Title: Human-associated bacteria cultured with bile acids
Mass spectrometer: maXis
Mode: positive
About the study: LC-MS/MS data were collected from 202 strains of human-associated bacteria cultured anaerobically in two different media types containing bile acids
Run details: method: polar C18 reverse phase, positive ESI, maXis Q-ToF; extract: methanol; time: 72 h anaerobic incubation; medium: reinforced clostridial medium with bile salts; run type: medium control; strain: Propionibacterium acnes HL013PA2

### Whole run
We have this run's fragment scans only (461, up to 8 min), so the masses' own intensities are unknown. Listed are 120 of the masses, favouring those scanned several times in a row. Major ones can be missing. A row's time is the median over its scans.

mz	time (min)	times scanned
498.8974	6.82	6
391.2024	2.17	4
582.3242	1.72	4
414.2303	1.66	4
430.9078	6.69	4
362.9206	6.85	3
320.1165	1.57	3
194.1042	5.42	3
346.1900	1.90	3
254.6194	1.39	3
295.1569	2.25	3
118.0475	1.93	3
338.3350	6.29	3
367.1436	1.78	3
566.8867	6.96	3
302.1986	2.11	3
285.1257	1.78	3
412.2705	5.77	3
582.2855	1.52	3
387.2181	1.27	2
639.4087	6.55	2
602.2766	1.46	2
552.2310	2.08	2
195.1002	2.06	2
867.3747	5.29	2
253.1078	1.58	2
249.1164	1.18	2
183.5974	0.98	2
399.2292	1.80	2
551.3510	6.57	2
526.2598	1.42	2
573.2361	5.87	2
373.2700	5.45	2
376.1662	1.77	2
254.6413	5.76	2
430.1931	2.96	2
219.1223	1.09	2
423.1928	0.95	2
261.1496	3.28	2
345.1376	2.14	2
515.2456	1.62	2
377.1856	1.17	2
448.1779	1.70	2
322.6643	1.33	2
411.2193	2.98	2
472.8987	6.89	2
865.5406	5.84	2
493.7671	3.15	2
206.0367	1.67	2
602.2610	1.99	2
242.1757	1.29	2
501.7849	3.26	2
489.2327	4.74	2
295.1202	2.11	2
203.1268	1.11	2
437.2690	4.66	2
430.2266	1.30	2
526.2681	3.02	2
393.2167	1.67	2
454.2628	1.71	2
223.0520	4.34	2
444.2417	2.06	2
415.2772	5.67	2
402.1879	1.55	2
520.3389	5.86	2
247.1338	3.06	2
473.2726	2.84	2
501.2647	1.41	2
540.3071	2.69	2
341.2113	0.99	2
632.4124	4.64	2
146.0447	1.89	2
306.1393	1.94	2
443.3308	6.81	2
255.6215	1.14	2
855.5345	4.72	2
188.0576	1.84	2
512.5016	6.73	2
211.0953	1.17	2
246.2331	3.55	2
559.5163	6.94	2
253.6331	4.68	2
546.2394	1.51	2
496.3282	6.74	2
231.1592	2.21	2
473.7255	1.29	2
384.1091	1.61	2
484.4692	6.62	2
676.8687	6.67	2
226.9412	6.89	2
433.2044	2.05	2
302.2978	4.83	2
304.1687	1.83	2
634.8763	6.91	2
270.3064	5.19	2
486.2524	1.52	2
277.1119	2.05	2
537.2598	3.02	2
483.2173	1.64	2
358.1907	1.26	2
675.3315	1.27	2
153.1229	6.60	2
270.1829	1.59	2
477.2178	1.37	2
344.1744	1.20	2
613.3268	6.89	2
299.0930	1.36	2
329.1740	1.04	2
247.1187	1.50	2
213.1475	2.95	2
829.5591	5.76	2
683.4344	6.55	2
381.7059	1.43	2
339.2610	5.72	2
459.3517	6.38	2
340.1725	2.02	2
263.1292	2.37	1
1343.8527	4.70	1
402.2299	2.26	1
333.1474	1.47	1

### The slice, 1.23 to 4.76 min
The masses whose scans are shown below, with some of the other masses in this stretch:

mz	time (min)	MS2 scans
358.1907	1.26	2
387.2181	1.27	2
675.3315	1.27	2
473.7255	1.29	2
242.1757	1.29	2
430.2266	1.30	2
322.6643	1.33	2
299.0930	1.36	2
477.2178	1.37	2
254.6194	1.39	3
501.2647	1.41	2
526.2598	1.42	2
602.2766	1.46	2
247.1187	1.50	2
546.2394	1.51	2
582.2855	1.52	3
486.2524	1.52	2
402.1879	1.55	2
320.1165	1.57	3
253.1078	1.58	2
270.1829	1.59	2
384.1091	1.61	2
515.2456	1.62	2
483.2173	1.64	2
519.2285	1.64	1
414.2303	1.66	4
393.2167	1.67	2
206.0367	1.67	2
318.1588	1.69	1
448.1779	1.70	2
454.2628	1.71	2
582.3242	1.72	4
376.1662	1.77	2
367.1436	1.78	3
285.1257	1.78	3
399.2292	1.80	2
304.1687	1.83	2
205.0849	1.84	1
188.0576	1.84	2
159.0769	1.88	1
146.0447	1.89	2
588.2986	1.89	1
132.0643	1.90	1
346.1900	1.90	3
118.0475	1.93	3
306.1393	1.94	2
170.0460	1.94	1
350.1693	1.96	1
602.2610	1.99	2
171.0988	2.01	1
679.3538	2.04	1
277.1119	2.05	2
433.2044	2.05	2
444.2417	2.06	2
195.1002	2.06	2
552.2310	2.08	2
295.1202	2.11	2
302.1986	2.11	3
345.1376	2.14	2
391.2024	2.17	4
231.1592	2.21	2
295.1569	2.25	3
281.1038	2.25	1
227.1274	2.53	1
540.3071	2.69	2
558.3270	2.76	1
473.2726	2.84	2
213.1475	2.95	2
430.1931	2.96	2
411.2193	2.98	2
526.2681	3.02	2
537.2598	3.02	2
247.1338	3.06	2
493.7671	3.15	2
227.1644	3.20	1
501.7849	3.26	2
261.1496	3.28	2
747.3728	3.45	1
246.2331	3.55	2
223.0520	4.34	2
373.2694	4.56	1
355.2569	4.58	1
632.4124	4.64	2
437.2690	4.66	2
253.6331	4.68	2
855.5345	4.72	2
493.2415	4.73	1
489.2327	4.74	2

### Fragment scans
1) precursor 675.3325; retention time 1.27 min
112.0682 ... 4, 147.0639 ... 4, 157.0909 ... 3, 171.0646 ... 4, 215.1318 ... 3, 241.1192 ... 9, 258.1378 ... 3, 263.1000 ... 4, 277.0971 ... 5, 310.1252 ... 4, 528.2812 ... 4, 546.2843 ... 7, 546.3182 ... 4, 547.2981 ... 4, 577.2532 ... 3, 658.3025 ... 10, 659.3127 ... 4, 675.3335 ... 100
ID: Likely formula C27H46N8O12 ([M+H]+, ion C27H47N8O12+). This scan alone may not settle the call.
Structure candidates for C27H46N8O12 [M+H]+, most likely first: CC(C)CC(NC(=O)C(CCC(=O)O)NC(=O)C(N)CCCN=C(N)N)C(=O)NC(CCC(=O)O)C(=O)NC(CCC(=O)O)C(=O)O, p=0.12 | CCC(C)C(NC(=O)C(CCC(=O)O)NC(=O)C(N)CCCNC(=N)N)C(=O)NC(CCC(=O)O)C(=O)NC(CCC(=O)O)C(=O)O (in silico), p=0.03 | other, p=0.85
Annotated peaks: m/z 171.0646 C8H11O4+ | m/z 277.0971 C17H13N2O2+ | m/z 658.3025 C27H44N7O12+ loss of NH3 | m/z 659.3127 C27H45N7O12+• | m/z 675.3335 C27H47N8O12+ precursor

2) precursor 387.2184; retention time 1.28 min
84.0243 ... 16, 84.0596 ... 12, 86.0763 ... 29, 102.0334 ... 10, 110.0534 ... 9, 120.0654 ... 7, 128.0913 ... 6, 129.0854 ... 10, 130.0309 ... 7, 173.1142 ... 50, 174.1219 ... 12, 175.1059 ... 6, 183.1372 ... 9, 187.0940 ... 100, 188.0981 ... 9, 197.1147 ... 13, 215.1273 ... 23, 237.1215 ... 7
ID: By mass alone: 120.0654 C4H10NO3+, 102.0334 C7H4N+.

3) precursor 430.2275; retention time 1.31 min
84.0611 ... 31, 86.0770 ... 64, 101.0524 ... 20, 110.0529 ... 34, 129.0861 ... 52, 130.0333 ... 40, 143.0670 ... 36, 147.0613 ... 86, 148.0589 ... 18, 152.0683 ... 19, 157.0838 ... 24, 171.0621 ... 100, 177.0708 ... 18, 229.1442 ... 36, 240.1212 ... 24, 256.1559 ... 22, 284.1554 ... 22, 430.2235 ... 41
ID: Tentative composition C18H32N5O7+. This scan alone may not settle the call.

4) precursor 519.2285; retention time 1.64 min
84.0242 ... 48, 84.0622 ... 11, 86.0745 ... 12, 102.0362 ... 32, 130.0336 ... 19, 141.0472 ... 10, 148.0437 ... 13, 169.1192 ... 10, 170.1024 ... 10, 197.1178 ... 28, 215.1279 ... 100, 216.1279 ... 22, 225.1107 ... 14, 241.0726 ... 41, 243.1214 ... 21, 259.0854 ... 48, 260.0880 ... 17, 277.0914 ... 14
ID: Likely formula C21H34N4O11 ([M+H]+, ion C21H35N4O11+). This scan alone may not settle the call.
Structure candidates for C21H34N4O11 [M+H]+, most likely first: CC(C)CC(NC(=O)C(N)CCC(=O)O)C(=O)NC(CCC(=O)O)C(=O)NC(CCC(=O)O)C(=O)O (in silico), p=0.12 | other, p=0.88
Annotated peaks: m/z 197.1178 C11H17O3+ | m/z 225.1107 C10H15N3O3+• | m/z 241.0726 C12H9N4O2+ | m/z 259.0854 C17H11N2O+ | m/z 277.0914 C11H17O8+

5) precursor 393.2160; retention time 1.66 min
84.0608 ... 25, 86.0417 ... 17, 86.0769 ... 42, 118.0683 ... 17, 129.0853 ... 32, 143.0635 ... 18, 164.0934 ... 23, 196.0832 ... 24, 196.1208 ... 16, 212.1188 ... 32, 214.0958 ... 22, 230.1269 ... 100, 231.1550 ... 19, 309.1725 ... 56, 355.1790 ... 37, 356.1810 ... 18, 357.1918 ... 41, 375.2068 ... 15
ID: Losses from the precursor: H2O to 375.2068.

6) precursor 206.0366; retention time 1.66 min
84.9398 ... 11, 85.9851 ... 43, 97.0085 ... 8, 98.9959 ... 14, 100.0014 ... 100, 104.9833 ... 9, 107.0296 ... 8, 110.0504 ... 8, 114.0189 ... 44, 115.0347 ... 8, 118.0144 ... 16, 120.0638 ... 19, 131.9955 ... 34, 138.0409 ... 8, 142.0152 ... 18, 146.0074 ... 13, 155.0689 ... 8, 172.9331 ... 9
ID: Not annotated.

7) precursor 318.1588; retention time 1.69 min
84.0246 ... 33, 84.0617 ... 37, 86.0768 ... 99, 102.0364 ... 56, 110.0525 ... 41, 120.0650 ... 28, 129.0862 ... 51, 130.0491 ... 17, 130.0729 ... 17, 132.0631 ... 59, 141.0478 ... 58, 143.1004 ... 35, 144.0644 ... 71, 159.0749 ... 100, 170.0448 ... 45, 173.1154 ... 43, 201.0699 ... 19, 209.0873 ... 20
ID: By mass alone: 130.0491 C5H8NO3+, 120.0650 C4H10NO3+.

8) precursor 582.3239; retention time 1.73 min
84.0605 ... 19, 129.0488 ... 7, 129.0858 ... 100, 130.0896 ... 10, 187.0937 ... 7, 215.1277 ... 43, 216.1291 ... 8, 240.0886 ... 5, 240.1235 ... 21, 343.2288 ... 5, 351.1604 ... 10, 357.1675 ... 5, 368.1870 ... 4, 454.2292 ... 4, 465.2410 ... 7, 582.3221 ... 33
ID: The ion is C26H44N7O8+. This scan alone may not settle the call.

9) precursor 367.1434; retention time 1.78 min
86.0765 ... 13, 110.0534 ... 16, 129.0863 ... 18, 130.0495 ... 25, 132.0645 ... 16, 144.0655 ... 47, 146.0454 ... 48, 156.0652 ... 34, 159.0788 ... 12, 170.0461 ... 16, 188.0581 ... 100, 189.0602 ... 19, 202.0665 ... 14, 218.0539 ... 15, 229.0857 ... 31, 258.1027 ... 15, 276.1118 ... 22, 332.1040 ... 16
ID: By mass alone: 144.0655 C6H10NO3+, 132.0645 C5H10NO3+, 130.0495 C5H8NO3+.

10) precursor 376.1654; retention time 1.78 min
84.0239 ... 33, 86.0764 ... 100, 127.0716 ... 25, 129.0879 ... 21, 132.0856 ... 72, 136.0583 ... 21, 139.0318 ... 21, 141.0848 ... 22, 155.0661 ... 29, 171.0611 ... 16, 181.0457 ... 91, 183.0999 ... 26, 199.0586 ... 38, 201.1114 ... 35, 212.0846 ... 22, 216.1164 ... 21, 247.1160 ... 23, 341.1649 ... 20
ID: Tentative composition C19H23FN3O4+. This scan alone may not settle the call.

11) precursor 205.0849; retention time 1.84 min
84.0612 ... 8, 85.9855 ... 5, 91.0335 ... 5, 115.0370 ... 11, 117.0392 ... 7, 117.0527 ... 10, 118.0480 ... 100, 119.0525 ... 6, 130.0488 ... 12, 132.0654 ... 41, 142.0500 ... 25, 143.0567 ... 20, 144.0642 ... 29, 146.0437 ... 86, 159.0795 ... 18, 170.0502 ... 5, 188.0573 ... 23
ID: Losses from the precursor: NH3 to 188.0573, CH2O2 to 159.0795.

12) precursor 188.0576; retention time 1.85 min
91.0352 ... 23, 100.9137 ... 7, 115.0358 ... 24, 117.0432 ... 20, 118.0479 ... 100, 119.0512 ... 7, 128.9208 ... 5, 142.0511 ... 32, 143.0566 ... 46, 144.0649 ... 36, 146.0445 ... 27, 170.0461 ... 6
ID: Tentative composition C8H6N5O+. May be an in-source fragment. Much of the strong signal is not assigned to this ion.

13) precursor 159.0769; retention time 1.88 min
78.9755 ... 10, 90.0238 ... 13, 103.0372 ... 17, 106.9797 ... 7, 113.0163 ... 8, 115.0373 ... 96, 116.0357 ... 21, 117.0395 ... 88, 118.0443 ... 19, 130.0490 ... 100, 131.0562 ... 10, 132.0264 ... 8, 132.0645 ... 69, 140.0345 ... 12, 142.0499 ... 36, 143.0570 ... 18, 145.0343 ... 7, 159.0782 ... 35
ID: Losses from the precursor: NH3 to 142.0499. By mass alone: 142.0499 C6H8NO3+, 130.0490 C5H8NO3+.

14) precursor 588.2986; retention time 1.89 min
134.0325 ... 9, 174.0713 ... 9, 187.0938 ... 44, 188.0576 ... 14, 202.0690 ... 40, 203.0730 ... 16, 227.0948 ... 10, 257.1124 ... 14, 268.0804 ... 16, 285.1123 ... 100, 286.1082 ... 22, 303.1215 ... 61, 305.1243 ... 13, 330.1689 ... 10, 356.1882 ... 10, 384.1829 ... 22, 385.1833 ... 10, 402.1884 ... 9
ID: Tentative composition C24H42N7O10+. This scan alone may not settle the call.
Annotated peaks: m/z 257.1124 C11H17N2O5+ | m/z 330.1689 C19H24NO4+ | m/z 356.1882 C10H26N7O7+ | m/z 384.1829 C11H26N7O8+

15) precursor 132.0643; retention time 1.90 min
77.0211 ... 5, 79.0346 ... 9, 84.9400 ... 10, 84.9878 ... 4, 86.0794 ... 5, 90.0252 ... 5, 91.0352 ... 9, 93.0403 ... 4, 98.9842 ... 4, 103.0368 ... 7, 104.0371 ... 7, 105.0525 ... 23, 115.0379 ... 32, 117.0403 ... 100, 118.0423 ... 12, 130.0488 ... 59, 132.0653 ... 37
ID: Losses from the precursor: NH3 to 115.0379, HCN to 105.0525.

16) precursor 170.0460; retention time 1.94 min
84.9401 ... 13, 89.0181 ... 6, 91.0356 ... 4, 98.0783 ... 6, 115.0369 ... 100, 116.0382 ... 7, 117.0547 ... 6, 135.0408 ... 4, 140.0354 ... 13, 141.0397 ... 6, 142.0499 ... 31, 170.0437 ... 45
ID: Losses from the precursor: CO to 142.0499, CH2O to 140.0354. By mass alone: 142.0499 C6H8NO3+.

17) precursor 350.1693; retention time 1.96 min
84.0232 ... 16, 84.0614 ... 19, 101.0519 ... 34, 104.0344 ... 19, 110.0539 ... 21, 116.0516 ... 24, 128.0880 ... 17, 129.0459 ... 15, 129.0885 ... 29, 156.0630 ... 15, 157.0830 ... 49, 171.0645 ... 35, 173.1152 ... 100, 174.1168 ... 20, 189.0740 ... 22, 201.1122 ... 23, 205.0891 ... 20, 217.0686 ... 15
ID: Tentative composition C17H24N3O5+. This scan alone may not settle the call.

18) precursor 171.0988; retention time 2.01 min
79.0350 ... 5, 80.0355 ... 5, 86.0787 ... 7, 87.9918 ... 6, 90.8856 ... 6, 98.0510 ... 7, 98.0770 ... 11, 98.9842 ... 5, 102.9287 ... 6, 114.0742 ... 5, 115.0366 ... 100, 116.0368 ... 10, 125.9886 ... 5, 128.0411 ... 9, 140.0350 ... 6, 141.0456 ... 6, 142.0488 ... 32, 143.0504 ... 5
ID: Tentative composition C7H16NaO3+.
Structure candidates for C7H16O3 [M+Na]+, most likely first: 3-[(2-methylpropan-2-yl)oxy]propane-1,2-diol, CC(C)(C)OCC(O)CO, p=0.29 | 2-[(2-methylpropan-2-yl)oxy]propane-1,3-diol, CC(C)(C)OC(CO)CO, p=0.06 | other, p=0.65
Annotated peaks: m/z 115.0366 C3H8NaO3+ loss of C4H8

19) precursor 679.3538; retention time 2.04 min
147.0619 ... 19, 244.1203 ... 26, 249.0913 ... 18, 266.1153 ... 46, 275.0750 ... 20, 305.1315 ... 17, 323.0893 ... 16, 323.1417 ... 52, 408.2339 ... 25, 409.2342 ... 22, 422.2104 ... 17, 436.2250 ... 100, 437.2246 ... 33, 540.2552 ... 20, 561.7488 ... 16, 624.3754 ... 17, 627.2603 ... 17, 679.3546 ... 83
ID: Tentative composition C29H47N10O9+. This scan alone may not settle the call.
Structure candidates for C29H46N10O9 [M+H]+, most likely first: CC(C)CC(NC(=O)CNC(=O)C(CCC(N)=O)NC(=O)C(N)Cc1cnc[nH]1)C(=O)N1CCCC1C(=O)NC(CCC(N)=O)C(=O)O, p=0.25 | CC(NC(=O)C(NC(=O)C(Cc1cnc[nH]1)NC(=O)C(N)CCC(N)=O)C(C)C)C(=O)N1CCCC1C(=O)NC(CCC(N)=O)C(=O)O (in silico), p=0.04 | other, p=0.71
Annotated peaks: m/z 266.1153 C13H12N7+ | m/z 323.0893 C15H11N6O3+ | m/z 422.2104 C13H28N9O7+ | m/z 679.3546 C29H47N10O9+ precursor

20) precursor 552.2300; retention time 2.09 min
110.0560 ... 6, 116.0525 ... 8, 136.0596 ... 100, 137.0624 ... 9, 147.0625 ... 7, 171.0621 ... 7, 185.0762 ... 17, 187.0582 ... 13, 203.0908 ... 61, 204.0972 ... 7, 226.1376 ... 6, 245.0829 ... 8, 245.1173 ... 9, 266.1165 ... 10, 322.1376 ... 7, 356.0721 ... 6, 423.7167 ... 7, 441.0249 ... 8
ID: Likely formula C24H33N5O10 ([M+H]+, ion C24H34N5O10+). Likely class: Polypeptides. This scan alone may not settle the call.
Structure candidates for C24H33N5O10 [M+H]+, most likely first: CC(NC(=O)C(N)CC(=O)O)C(=O)NC(Cc1ccc(O)cc1)C(=O)N1CCCC1C(=O)NC(CO)C(=O)O, p=0.49 | other, p=0.51
Annotated peaks: m/z 136.0596 C4H10NO4+ | m/z 171.0621 C3H11N2O6+ | m/z 185.0762 C4H13N2O6+ | m/z 187.0582 C6H9N3O4+• | m/z 203.0908 C9H15O5+ | m/z 204.0972 C7H14N3O4+ | m/z 245.0829 C15H9N4+ | m/z 245.1173 C15H17O3+ | m/z 266.1165 C17H16NO2+ | m/z 356.0721 C13H14N3O9+ loss of C11H20N2O

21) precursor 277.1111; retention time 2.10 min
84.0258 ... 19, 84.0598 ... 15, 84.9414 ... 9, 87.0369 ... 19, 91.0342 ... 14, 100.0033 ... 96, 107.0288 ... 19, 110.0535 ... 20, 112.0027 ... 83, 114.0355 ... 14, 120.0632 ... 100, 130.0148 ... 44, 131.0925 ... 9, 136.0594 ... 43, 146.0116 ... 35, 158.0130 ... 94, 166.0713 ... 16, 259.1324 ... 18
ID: No confident match or formula.

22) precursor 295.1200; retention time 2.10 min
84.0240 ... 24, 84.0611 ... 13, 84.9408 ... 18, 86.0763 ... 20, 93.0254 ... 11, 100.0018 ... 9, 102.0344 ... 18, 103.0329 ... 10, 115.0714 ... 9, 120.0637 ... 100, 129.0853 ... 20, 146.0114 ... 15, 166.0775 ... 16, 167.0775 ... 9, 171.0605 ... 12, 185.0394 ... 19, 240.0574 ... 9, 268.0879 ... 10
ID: Losses from the precursor: C5H7NO3 to 166.0775. By mass alone: 102.0344 C7H4N+.

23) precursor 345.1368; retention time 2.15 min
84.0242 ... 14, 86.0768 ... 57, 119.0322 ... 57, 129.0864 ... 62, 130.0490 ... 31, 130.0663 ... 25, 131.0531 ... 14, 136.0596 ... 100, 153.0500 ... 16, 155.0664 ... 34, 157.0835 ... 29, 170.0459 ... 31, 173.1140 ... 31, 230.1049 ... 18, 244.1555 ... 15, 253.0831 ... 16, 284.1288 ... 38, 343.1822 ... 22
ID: By mass alone: 130.0490 C5H8NO3+.

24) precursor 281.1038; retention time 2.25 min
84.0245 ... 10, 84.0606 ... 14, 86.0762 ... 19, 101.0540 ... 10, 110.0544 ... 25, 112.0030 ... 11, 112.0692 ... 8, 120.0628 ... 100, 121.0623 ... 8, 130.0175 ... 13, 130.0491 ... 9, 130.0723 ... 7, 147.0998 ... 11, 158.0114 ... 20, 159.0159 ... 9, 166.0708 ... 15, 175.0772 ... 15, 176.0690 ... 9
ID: Unknown.

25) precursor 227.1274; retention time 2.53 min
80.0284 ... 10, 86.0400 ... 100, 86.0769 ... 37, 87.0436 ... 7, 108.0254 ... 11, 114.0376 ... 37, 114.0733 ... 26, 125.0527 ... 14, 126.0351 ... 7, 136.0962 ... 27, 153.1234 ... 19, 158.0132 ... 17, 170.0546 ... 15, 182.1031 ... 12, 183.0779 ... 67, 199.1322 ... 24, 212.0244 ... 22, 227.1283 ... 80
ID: Losses from the precursor: CO to 199.1322.

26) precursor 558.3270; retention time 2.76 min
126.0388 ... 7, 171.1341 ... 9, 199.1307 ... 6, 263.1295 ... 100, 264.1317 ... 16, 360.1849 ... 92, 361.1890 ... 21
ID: Tentative composition C29H44N5O6+. This scan alone may not settle the call.

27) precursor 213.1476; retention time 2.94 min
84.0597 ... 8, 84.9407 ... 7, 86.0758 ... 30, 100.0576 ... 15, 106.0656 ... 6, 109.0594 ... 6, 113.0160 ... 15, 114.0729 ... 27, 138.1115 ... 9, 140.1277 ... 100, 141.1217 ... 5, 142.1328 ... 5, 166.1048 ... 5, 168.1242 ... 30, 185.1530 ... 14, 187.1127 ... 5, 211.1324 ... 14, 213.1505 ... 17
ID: Losses from the precursor: CO to 185.1530.

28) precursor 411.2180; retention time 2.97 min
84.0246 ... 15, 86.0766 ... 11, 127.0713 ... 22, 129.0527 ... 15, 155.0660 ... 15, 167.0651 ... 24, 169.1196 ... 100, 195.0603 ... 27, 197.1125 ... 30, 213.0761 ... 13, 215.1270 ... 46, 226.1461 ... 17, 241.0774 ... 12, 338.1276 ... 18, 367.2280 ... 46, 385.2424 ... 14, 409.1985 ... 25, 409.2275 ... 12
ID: Tentative composition C23H28FN4O2+. This scan alone may not settle the call.

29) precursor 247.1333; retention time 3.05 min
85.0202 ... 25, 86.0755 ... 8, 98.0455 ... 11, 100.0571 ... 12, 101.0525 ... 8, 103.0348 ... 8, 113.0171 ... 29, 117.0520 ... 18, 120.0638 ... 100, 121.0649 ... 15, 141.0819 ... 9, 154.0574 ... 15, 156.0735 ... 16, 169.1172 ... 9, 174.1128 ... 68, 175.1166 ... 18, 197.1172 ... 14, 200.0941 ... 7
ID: Unassigned.

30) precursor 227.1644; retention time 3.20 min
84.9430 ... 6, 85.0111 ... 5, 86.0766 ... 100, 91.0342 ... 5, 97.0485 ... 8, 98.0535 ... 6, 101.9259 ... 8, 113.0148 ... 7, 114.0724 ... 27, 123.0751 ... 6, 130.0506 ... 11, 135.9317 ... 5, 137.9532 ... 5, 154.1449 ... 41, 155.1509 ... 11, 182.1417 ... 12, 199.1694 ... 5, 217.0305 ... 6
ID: Losses from the precursor: CH3NO to 182.1417.

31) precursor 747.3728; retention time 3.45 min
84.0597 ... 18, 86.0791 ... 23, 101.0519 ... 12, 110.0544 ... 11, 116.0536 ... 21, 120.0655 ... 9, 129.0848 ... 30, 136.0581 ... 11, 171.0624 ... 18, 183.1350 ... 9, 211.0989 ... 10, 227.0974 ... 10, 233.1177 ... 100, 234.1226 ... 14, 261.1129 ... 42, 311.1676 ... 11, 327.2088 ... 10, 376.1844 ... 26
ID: Likely formula C39H50N6O9 ([M+H]+, ion C39H51N6O9+). This scan alone may not settle the call.
Annotated peaks: m/z 120.0655 C4H10NO3+ | m/z 183.1350 C7H15N6+ | m/z 227.0974 C5H15N4O6+ | m/z 233.1177 C14H17O3+ | m/z 311.1676 C9H23N6O6+ | m/z 327.2088 C25H27+

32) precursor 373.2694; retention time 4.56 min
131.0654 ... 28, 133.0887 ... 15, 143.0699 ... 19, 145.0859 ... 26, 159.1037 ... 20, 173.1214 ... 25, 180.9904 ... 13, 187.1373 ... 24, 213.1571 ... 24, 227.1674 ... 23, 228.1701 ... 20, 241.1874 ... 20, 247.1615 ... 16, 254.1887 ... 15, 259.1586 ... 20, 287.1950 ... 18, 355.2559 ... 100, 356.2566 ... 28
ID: Tentative composition C19H37N2O5+.

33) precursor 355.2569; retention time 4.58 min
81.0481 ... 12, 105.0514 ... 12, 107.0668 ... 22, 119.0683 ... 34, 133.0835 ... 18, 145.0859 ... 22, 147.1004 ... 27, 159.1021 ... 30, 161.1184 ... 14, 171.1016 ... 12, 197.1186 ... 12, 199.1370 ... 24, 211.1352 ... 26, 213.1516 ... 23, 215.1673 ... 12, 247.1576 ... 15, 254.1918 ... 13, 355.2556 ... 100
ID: By mass alone: 159.1021 C8H15O3+.

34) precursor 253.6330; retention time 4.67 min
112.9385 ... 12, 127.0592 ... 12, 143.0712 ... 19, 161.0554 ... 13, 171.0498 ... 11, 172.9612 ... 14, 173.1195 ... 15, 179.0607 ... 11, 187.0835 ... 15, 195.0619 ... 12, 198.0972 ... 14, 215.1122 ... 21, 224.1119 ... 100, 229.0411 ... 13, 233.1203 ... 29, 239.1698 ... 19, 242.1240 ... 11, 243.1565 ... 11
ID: No confident match or formula.

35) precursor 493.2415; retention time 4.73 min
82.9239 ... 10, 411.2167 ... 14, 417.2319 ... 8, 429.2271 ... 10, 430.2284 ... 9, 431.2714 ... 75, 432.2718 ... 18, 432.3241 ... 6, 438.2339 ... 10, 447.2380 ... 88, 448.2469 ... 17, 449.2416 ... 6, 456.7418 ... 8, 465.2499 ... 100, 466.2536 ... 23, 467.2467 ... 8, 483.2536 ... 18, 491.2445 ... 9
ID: Tentative composition C27H33N4O5+. This scan alone may not settle the call.
Annotated peaks: m/z 429.2271 C26H29N4O2+ loss of CH2O2 + H2O | m/z 447.2380 C26H31N4O3+ loss of CH2O2 | m/z 448.2469 C26H32N4O3+• | m/z 465.2499 C26H33N4O4+ loss of CO

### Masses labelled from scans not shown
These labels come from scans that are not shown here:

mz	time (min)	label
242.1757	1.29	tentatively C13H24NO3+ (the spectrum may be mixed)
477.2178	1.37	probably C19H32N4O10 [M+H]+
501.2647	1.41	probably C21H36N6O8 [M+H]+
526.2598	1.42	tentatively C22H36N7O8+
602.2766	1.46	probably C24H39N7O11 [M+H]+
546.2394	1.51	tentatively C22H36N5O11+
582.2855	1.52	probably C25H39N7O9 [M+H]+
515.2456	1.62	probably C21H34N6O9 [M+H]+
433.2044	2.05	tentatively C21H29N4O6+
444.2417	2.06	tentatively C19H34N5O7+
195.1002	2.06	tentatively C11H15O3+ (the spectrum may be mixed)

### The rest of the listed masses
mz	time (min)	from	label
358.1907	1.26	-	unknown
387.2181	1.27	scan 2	unknown
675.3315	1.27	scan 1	probably C27H46N8O12 [M+H]+
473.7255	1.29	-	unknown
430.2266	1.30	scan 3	tentatively C18H32N5O7+
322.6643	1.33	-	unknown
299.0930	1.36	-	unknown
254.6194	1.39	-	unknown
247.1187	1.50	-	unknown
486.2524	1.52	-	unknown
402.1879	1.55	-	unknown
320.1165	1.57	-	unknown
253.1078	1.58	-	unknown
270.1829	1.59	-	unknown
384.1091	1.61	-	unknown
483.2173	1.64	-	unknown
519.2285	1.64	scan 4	probably C21H34N4O11 [M+H]+
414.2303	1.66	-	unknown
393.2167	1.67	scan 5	unknown
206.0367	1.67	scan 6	unknown
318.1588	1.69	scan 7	unknown
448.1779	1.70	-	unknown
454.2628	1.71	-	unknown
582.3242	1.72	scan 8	probably C26H44N7O8+
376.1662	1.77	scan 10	tentatively C19H23FN3O4+
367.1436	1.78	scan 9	unknown
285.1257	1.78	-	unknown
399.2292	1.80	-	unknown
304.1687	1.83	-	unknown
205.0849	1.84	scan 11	unknown
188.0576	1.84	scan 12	tentatively C8H6N5O+ (the spectrum may be mixed)
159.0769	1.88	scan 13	unknown
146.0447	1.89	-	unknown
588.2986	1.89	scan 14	tentatively C24H42N7O10+
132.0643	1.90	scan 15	unknown
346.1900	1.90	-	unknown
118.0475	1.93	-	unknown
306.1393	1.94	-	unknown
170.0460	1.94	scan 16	unknown
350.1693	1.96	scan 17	tentatively C17H24N3O5+
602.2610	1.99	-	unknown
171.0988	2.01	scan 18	tentatively C7H16NaO3+
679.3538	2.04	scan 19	tentatively C29H47N10O9+
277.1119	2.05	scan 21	unknown
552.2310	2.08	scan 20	probably C24H33N5O10 [M+H]+
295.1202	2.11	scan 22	unknown
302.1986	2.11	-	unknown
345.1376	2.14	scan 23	unknown
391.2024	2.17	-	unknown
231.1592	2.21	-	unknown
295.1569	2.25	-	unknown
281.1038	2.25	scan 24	unknown
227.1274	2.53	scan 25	unknown
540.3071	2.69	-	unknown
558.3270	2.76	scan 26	tentatively C29H44N5O6+
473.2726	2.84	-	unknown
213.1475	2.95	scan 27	unknown
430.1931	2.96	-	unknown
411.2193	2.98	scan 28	tentatively C23H28FN4O2+
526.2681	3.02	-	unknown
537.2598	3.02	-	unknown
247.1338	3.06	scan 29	unknown
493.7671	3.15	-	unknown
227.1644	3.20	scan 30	unknown
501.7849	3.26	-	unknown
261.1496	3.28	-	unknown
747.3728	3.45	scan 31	probably C39H50N6O9 [M+H]+
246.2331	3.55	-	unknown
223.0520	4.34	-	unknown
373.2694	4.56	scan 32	tentatively C19H37N2O5+
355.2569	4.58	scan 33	unknown
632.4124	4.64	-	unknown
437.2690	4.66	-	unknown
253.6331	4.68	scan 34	unknown
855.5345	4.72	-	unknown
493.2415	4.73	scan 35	tentatively C27H33N4O5+
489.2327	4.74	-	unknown